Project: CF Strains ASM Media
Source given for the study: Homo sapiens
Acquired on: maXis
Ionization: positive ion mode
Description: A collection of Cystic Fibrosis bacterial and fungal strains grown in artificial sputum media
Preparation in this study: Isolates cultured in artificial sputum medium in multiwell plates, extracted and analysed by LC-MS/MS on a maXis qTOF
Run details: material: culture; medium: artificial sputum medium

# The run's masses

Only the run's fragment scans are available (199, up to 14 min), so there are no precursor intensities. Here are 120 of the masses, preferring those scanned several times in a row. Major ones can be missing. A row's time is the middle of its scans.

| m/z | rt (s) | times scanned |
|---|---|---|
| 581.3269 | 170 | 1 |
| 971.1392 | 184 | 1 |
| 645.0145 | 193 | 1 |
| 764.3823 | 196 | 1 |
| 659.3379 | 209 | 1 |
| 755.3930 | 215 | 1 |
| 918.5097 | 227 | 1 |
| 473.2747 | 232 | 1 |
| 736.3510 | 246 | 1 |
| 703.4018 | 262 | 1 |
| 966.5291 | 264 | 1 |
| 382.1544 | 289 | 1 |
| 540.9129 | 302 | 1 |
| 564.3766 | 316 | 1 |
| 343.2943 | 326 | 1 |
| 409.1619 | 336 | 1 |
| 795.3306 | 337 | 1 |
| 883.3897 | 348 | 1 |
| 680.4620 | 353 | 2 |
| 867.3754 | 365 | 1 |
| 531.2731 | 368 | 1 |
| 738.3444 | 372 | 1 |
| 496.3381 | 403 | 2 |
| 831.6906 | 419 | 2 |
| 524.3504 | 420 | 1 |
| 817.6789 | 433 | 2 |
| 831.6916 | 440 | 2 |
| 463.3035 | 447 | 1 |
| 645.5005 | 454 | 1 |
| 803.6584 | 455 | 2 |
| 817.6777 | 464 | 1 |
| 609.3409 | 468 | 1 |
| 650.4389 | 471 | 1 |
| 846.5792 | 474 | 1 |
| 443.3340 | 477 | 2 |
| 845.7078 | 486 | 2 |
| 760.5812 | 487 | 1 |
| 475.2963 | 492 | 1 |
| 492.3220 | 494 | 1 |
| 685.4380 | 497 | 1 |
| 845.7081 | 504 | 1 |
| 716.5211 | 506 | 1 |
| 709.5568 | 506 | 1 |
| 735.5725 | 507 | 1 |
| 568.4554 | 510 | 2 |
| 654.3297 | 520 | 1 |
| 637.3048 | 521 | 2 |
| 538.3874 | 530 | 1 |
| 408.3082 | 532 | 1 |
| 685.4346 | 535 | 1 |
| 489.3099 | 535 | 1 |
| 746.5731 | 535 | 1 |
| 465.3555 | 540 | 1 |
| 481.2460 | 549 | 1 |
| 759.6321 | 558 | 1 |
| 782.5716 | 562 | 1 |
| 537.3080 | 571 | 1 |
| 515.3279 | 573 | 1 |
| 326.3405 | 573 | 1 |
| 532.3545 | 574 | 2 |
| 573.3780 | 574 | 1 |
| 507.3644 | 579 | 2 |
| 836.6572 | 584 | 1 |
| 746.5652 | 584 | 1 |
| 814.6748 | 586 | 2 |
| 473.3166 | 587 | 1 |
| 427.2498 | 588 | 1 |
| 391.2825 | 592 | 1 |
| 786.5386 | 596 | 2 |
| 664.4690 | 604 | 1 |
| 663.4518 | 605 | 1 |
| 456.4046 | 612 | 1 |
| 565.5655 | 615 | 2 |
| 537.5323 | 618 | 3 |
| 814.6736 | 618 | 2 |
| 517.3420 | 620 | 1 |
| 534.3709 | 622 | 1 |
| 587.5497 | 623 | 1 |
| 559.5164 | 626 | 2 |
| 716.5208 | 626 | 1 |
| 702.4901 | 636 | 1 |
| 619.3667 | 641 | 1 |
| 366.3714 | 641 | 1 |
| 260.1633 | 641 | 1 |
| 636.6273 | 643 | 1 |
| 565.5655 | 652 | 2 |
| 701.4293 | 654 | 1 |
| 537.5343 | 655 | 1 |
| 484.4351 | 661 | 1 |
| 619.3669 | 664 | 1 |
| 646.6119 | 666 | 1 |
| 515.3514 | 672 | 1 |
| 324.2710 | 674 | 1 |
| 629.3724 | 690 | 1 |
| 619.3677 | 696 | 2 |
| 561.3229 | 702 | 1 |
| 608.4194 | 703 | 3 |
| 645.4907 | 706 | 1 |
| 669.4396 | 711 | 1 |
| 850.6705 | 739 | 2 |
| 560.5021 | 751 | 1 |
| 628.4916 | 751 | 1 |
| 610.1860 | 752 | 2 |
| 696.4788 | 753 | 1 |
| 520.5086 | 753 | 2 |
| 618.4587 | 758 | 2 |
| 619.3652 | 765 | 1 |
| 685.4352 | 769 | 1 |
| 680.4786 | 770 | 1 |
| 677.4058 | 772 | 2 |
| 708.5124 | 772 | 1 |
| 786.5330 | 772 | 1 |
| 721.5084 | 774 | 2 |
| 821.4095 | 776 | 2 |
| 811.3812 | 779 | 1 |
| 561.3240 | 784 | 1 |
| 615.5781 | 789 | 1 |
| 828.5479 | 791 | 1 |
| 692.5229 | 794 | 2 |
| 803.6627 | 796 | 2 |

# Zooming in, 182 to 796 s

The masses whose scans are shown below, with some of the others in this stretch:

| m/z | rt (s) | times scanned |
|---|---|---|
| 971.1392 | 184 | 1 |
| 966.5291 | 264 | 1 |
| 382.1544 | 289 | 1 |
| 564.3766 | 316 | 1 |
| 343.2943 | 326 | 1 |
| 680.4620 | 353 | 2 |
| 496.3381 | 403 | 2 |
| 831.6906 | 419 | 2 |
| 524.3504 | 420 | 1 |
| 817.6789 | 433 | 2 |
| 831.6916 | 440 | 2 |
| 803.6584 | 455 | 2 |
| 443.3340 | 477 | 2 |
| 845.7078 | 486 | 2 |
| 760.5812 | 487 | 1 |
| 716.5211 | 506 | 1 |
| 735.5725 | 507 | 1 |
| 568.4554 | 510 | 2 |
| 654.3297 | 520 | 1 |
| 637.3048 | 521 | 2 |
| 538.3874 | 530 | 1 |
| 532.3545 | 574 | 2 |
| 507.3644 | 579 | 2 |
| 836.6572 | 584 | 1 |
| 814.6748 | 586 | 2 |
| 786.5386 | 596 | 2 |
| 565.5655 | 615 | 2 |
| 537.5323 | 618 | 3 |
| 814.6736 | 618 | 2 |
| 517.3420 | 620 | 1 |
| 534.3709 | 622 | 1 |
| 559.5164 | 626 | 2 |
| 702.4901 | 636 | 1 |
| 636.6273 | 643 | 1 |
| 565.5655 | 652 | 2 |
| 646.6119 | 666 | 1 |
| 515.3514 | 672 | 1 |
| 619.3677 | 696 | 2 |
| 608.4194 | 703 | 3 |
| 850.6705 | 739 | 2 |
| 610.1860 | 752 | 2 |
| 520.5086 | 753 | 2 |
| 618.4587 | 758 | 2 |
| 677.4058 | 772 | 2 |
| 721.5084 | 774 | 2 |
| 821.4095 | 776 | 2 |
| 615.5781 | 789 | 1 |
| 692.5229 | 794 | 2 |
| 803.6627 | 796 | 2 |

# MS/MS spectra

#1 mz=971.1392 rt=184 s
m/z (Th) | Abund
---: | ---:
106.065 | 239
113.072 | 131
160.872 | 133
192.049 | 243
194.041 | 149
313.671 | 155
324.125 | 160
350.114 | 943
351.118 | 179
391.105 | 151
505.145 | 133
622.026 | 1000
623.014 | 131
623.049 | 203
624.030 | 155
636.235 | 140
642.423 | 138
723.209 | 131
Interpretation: Small ions: 113.072 C5H9N2O+, 106.065 C7H8N+. No formula scored well. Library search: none.

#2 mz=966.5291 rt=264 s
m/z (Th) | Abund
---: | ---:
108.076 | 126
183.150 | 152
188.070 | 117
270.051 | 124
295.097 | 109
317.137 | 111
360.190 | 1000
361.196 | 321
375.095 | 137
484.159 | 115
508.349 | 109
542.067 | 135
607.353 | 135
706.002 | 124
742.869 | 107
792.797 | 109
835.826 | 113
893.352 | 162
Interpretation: Tentative composition C46H80NO20+.
Assigned peaks: 188.070 = C11H10NO2+; 295.097 = C18H15O4+; 317.137 = C18H21O5+; 484.159 = C25H26NO9+; 508.349 = C25H50NO9+; 542.067 = C17H20NO19+

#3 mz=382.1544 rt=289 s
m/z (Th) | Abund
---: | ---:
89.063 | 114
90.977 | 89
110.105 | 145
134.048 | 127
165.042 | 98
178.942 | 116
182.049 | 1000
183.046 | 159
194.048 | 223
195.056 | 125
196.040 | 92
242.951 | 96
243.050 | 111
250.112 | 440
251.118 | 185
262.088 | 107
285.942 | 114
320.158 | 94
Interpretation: Tentatively CSc1nc(NCC=C(C)C)c2ncn(C3OC(CO)C(O)C3O)c2n1 (C16H23N5O4S, [M+H]+). Likely class: Purine nucleosides.
Possible structures for C16H23N5O4S [M+H]+ (probability): CSc1nc(NCC=C(C)C)c2ncn(C3OC(CO)C(O)C3O)c2n1, p=0.51; C=C(C)CCNc1nc(SC)nc2c1ncn2C1OC(CO)C(O)C1O, p=0.04; other, p=0.45
Assigned peaks: 165.042 = C6H5N4O2+; 250.112 = C11H16N5S+

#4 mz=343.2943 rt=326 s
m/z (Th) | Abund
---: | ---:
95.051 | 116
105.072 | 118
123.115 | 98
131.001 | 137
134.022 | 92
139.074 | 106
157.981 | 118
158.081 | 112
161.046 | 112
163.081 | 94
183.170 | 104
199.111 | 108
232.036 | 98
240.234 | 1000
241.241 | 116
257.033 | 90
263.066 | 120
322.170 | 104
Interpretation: Tentative composition C19H39N2O3+.
Assigned peaks: 158.081 = C7H12NO3+; 240.234 = C15H30NO+

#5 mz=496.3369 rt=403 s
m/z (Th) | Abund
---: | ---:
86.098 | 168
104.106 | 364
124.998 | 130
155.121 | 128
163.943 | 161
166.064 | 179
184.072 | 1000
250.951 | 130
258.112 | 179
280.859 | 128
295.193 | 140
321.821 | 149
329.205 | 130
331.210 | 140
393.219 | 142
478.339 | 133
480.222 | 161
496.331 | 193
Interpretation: Tentative composition C24H51NO7P+.

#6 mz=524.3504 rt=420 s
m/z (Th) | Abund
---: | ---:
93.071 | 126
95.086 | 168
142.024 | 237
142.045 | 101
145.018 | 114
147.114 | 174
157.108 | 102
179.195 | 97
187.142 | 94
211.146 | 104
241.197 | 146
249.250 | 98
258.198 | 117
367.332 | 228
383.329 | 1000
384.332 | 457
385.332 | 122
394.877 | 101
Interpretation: Precursor loses C2H8NO4P to 383.329. Small ions: 95.086 C7H11+, 93.071 C7H9+. No formula scored well. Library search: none.

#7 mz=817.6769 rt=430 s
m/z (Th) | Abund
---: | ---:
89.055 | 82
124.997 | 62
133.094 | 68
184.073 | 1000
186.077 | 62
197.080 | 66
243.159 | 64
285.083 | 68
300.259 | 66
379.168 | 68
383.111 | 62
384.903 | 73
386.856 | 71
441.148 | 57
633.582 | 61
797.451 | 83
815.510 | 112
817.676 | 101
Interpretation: A weak lead: PC O-38:2, C46H90NO7P, [M+NH4]+. This scan alone may not settle the call.
Assigned peaks: 124.997 = C4HN2O3+; 184.073 = C5H15NO4P+; 197.080 = C10H13O4+; 243.159 = C13H23O4+

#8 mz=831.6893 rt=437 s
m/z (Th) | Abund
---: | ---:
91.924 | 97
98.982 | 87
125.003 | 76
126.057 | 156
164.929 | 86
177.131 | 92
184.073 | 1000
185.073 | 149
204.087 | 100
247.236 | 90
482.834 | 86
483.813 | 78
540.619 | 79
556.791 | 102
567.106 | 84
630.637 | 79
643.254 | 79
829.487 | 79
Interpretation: A weak lead: SM 42:1;O3, C47H95N2O7P, [M+H]+. This scan alone may not settle the call.
Assigned peaks: 184.073 = C5H15NO4P+; 247.236 = C13H31N2O2+

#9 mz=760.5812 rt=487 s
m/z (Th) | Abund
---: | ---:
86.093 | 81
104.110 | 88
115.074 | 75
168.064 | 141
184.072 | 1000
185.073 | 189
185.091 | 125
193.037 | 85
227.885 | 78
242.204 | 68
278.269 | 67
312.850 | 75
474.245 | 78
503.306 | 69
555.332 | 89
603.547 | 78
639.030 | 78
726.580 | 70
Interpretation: Fragments are those of a phosphatidylcholine. Mass fits PC 34:1, C42H82NO8P, as [M+H]+.
Assigned peaks: 184.072 = C5H15NO4P+; 603.547 = C36H76O4P+

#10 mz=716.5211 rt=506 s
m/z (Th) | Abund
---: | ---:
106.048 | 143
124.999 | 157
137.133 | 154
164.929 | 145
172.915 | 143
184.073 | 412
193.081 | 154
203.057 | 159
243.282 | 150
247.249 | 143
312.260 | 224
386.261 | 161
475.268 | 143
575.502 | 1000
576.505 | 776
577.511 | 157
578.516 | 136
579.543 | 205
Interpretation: The ion is C39H75NO8P+. Likely class: Glycerophospholipids.
Assigned peaks: 124.999 = C2H6O4P+; 137.133 = C10H17+; 184.073 = C5H15NO4P+; 575.502 = C37H67O4+; 578.516 = C36H68NO4+

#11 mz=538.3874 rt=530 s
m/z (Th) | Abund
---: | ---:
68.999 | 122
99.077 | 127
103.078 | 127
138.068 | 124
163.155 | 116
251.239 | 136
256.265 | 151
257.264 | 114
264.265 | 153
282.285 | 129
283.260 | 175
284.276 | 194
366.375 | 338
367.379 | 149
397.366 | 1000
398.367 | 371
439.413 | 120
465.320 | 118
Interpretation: lysophosphatidylethanolamine; LPE 22:0; C27H56NO7P; [M+H]+.
Assigned peaks: 251.239 = C17H31O+; 256.265 = C16H34NO+; 366.375 = C24H48NO+; 397.366 = C25H49O3+

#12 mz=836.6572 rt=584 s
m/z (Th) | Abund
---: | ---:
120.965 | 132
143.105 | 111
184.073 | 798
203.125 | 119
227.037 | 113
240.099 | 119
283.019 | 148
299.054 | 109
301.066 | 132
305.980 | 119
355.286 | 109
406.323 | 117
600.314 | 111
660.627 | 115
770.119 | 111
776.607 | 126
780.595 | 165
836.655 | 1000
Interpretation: The ion is best explained as C49H91NO7P+.
Assigned peaks: 184.073 = C5H15NO4P+; 240.099 = C8H19NO5P+; 355.286 = C21H39O4+; 660.627 = C43H82NO3+; 780.595 = C45H83NO7P+ loss of C4H8; 836.655 = C49H91NO7P+ precursor

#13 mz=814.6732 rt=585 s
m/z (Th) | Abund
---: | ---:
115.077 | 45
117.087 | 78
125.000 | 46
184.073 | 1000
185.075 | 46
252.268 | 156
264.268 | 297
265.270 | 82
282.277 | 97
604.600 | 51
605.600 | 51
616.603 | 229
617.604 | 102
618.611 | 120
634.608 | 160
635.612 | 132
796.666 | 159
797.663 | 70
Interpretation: Level 4: C47H93NO7P+.
Assigned peaks: 115.077 = C6H11O2+; 125.000 = C2H6O4P+; 184.073 = C5H15NO4P+; 252.268 = C17H34N+; 264.268 = C18H34N+; 282.277 = C18H36NO+; 605.600 = C44H77+; 616.603 = C41H78NO2+; 635.612 = C45H79O+

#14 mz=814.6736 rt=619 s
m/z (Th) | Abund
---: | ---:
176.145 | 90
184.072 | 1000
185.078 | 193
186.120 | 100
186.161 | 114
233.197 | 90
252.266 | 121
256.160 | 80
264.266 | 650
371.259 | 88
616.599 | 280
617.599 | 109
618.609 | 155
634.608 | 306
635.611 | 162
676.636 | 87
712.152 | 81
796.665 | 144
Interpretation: Formula only (level 4): ion C47H93NO7P+; adduct uncertain.
Assigned peaks: 176.145 = C12H18N+; 264.266 = C18H34N+; 635.611 = C45H79O+; 676.636 = C40H87NO4P+

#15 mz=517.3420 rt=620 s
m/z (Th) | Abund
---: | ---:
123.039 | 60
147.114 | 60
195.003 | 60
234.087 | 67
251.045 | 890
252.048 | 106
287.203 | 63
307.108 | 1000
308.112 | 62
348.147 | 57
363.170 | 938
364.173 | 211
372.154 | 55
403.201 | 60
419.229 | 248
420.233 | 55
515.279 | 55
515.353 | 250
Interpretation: Likely formula C31H49O4P ([M+H]+, ion C31H50O4P+).
Possible structures for C31H49O4P [M+H]+ (probability): CC(C)OP(=O)(Oc1ccc(C(C)(C)C)cc1C(C)(C)C)Oc1ccc(C(C)(C)C)cc1C(C)(C)C (in silico), p=0.14; CCCOP(=O)(Oc1ccc(C(C)(C)C)cc1C(C)(C)C)Oc1ccc(C(C)(C)C)cc1C(C)(C)C (in silico), p=0.06; other, p=0.80
Assigned peaks: 251.045 = C12H12O4P+; 307.108 = C16H20O4P+; 363.170 = C20H28O4P+; 403.201 = C23H32O4P+

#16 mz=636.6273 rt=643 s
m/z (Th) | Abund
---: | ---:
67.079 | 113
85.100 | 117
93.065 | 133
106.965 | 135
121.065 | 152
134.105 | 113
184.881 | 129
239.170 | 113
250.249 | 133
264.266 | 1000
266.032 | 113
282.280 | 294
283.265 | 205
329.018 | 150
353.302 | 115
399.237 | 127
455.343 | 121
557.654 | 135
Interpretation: The fragments point to ceramide: Cer 18:1;O2/23:0, C41H81NO3, [M+H]+.
Assigned peaks: 85.100 = C6H13+; 121.065 = C8H9O+; 264.266 = C18H34N+; 282.280 = C18H36NO+; 283.265 = C18H35O2+; 353.302 = C22H41O3+

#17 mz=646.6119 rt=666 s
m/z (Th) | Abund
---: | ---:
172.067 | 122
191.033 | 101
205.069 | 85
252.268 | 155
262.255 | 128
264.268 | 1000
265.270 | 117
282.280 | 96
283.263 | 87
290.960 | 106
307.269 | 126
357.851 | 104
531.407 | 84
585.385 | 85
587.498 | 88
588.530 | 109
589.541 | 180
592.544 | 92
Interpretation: ceramide; Cer 18:1;O2/24:2; C42H79NO3; [M+H]+.
Assigned peaks: 252.268 = C17H34N+; 262.255 = C18H32N+; 264.268 = C18H34N+; 282.280 = C18H36NO+; 283.263 = C18H35O2+; 588.530 = C38H70NO3+ loss of C4H10

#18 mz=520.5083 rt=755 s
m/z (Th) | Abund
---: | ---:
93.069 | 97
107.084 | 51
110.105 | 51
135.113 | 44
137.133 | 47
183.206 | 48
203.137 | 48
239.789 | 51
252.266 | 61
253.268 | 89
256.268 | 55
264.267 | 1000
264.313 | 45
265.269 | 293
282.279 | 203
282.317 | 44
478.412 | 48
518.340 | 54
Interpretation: ceramide; Cer 18:1;O2/16:0; C34H67NO3; [M+H-H2O]+.
Assigned peaks: 93.069 = C7H9+; 107.084 = C8H11+; 137.133 = C10H17+; 264.267 = C18H34N+; 282.279 = C18H36NO+; 282.317 = C19H40N+

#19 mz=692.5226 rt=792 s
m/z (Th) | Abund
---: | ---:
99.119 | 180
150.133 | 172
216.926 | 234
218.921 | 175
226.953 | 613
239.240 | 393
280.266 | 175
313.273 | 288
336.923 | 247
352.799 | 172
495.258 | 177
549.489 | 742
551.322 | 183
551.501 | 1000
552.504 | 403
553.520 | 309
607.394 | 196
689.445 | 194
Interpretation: PE 32:0, C37H74NO8P, [M+H]+; phosphatidylethanolamine by its class-specific fragments.
Assigned peaks: 280.266 = C18H34NO+; 313.273 = C19H37O3+; 549.489 = C35H65O4+; 551.501 = C35H67O4+; 553.520 = C35H69O4+

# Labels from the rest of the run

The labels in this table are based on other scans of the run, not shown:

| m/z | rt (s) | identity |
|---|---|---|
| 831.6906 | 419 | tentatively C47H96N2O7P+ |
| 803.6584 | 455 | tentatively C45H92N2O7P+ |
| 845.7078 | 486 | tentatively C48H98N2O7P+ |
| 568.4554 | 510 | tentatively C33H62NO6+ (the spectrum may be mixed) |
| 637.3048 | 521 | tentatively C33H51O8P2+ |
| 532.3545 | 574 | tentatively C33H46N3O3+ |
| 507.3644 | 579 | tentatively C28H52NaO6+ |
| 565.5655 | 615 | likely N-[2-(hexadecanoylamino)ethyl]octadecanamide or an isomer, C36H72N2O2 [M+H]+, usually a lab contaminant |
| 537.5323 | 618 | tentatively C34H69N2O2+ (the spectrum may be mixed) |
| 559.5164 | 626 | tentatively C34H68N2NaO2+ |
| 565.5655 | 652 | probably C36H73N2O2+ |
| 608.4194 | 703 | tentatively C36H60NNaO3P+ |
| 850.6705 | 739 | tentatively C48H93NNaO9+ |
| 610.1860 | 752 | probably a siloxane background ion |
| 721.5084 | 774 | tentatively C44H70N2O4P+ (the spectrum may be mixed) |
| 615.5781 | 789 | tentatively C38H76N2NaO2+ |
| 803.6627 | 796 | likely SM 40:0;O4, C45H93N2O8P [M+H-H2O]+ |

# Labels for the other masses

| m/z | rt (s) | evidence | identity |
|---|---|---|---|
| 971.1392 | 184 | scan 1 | unlabelled |
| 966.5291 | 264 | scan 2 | tentatively C46H80NO20+ |
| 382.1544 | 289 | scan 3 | tentatively CSc1nc(NCC=C(C)C)c2ncn(C3OC(CO)C(O)C3O)c2n1, C16H23N5O4S [M+H]+ |
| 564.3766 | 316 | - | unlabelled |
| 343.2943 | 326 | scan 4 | tentatively C19H39N2O3+ |
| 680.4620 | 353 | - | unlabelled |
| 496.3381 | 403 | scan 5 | tentatively C24H51NO7P+ |
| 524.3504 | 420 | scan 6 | unlabelled |
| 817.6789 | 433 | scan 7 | tentatively PC O-38:2, C46H90NO7P [M+NH4]+ |
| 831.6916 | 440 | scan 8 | tentatively SM 42:1;O3, C47H95N2O7P [M+H]+ |
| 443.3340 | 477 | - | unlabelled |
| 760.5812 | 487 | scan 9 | PC 34:1, C42H82NO8P [M+H]+ |
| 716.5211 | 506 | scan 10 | C39H75NO8P+ |
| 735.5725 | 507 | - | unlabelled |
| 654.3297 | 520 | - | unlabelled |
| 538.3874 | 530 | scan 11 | LPE 22:0, C27H56NO7P [M+H]+ |
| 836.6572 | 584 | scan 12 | C49H91NO7P+ |
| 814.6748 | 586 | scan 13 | C47H93NO7P+ |
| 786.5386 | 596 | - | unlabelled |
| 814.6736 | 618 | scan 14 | C47H93NO7P+ |
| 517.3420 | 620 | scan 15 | probably C31H49O4P [M+H]+ |
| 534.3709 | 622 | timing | probably [M+NH4]+ of the molecule that gives 517.3420 (C31H49O4P) |
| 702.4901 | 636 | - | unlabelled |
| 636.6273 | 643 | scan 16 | Cer 18:1;O2/23:0, C41H81NO3 [M+H]+ |
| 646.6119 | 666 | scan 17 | Cer 18:1;O2/24:2, C42H79NO3 [M+H]+ |
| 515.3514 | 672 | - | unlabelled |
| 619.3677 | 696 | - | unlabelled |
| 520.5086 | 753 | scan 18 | Cer 18:1;O2/16:0, C34H67NO3 [M+H-H2O]+ |
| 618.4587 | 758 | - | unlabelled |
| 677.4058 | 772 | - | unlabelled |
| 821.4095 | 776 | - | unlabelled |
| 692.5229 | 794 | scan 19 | PE 32:0, C37H74NO8P [M+H]+ |

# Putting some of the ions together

- At 620 s, 2 masses probably come from one molecule, C31H49O4P: 517.3420 [M+H]+ and 534.3709 [M+NH4]+.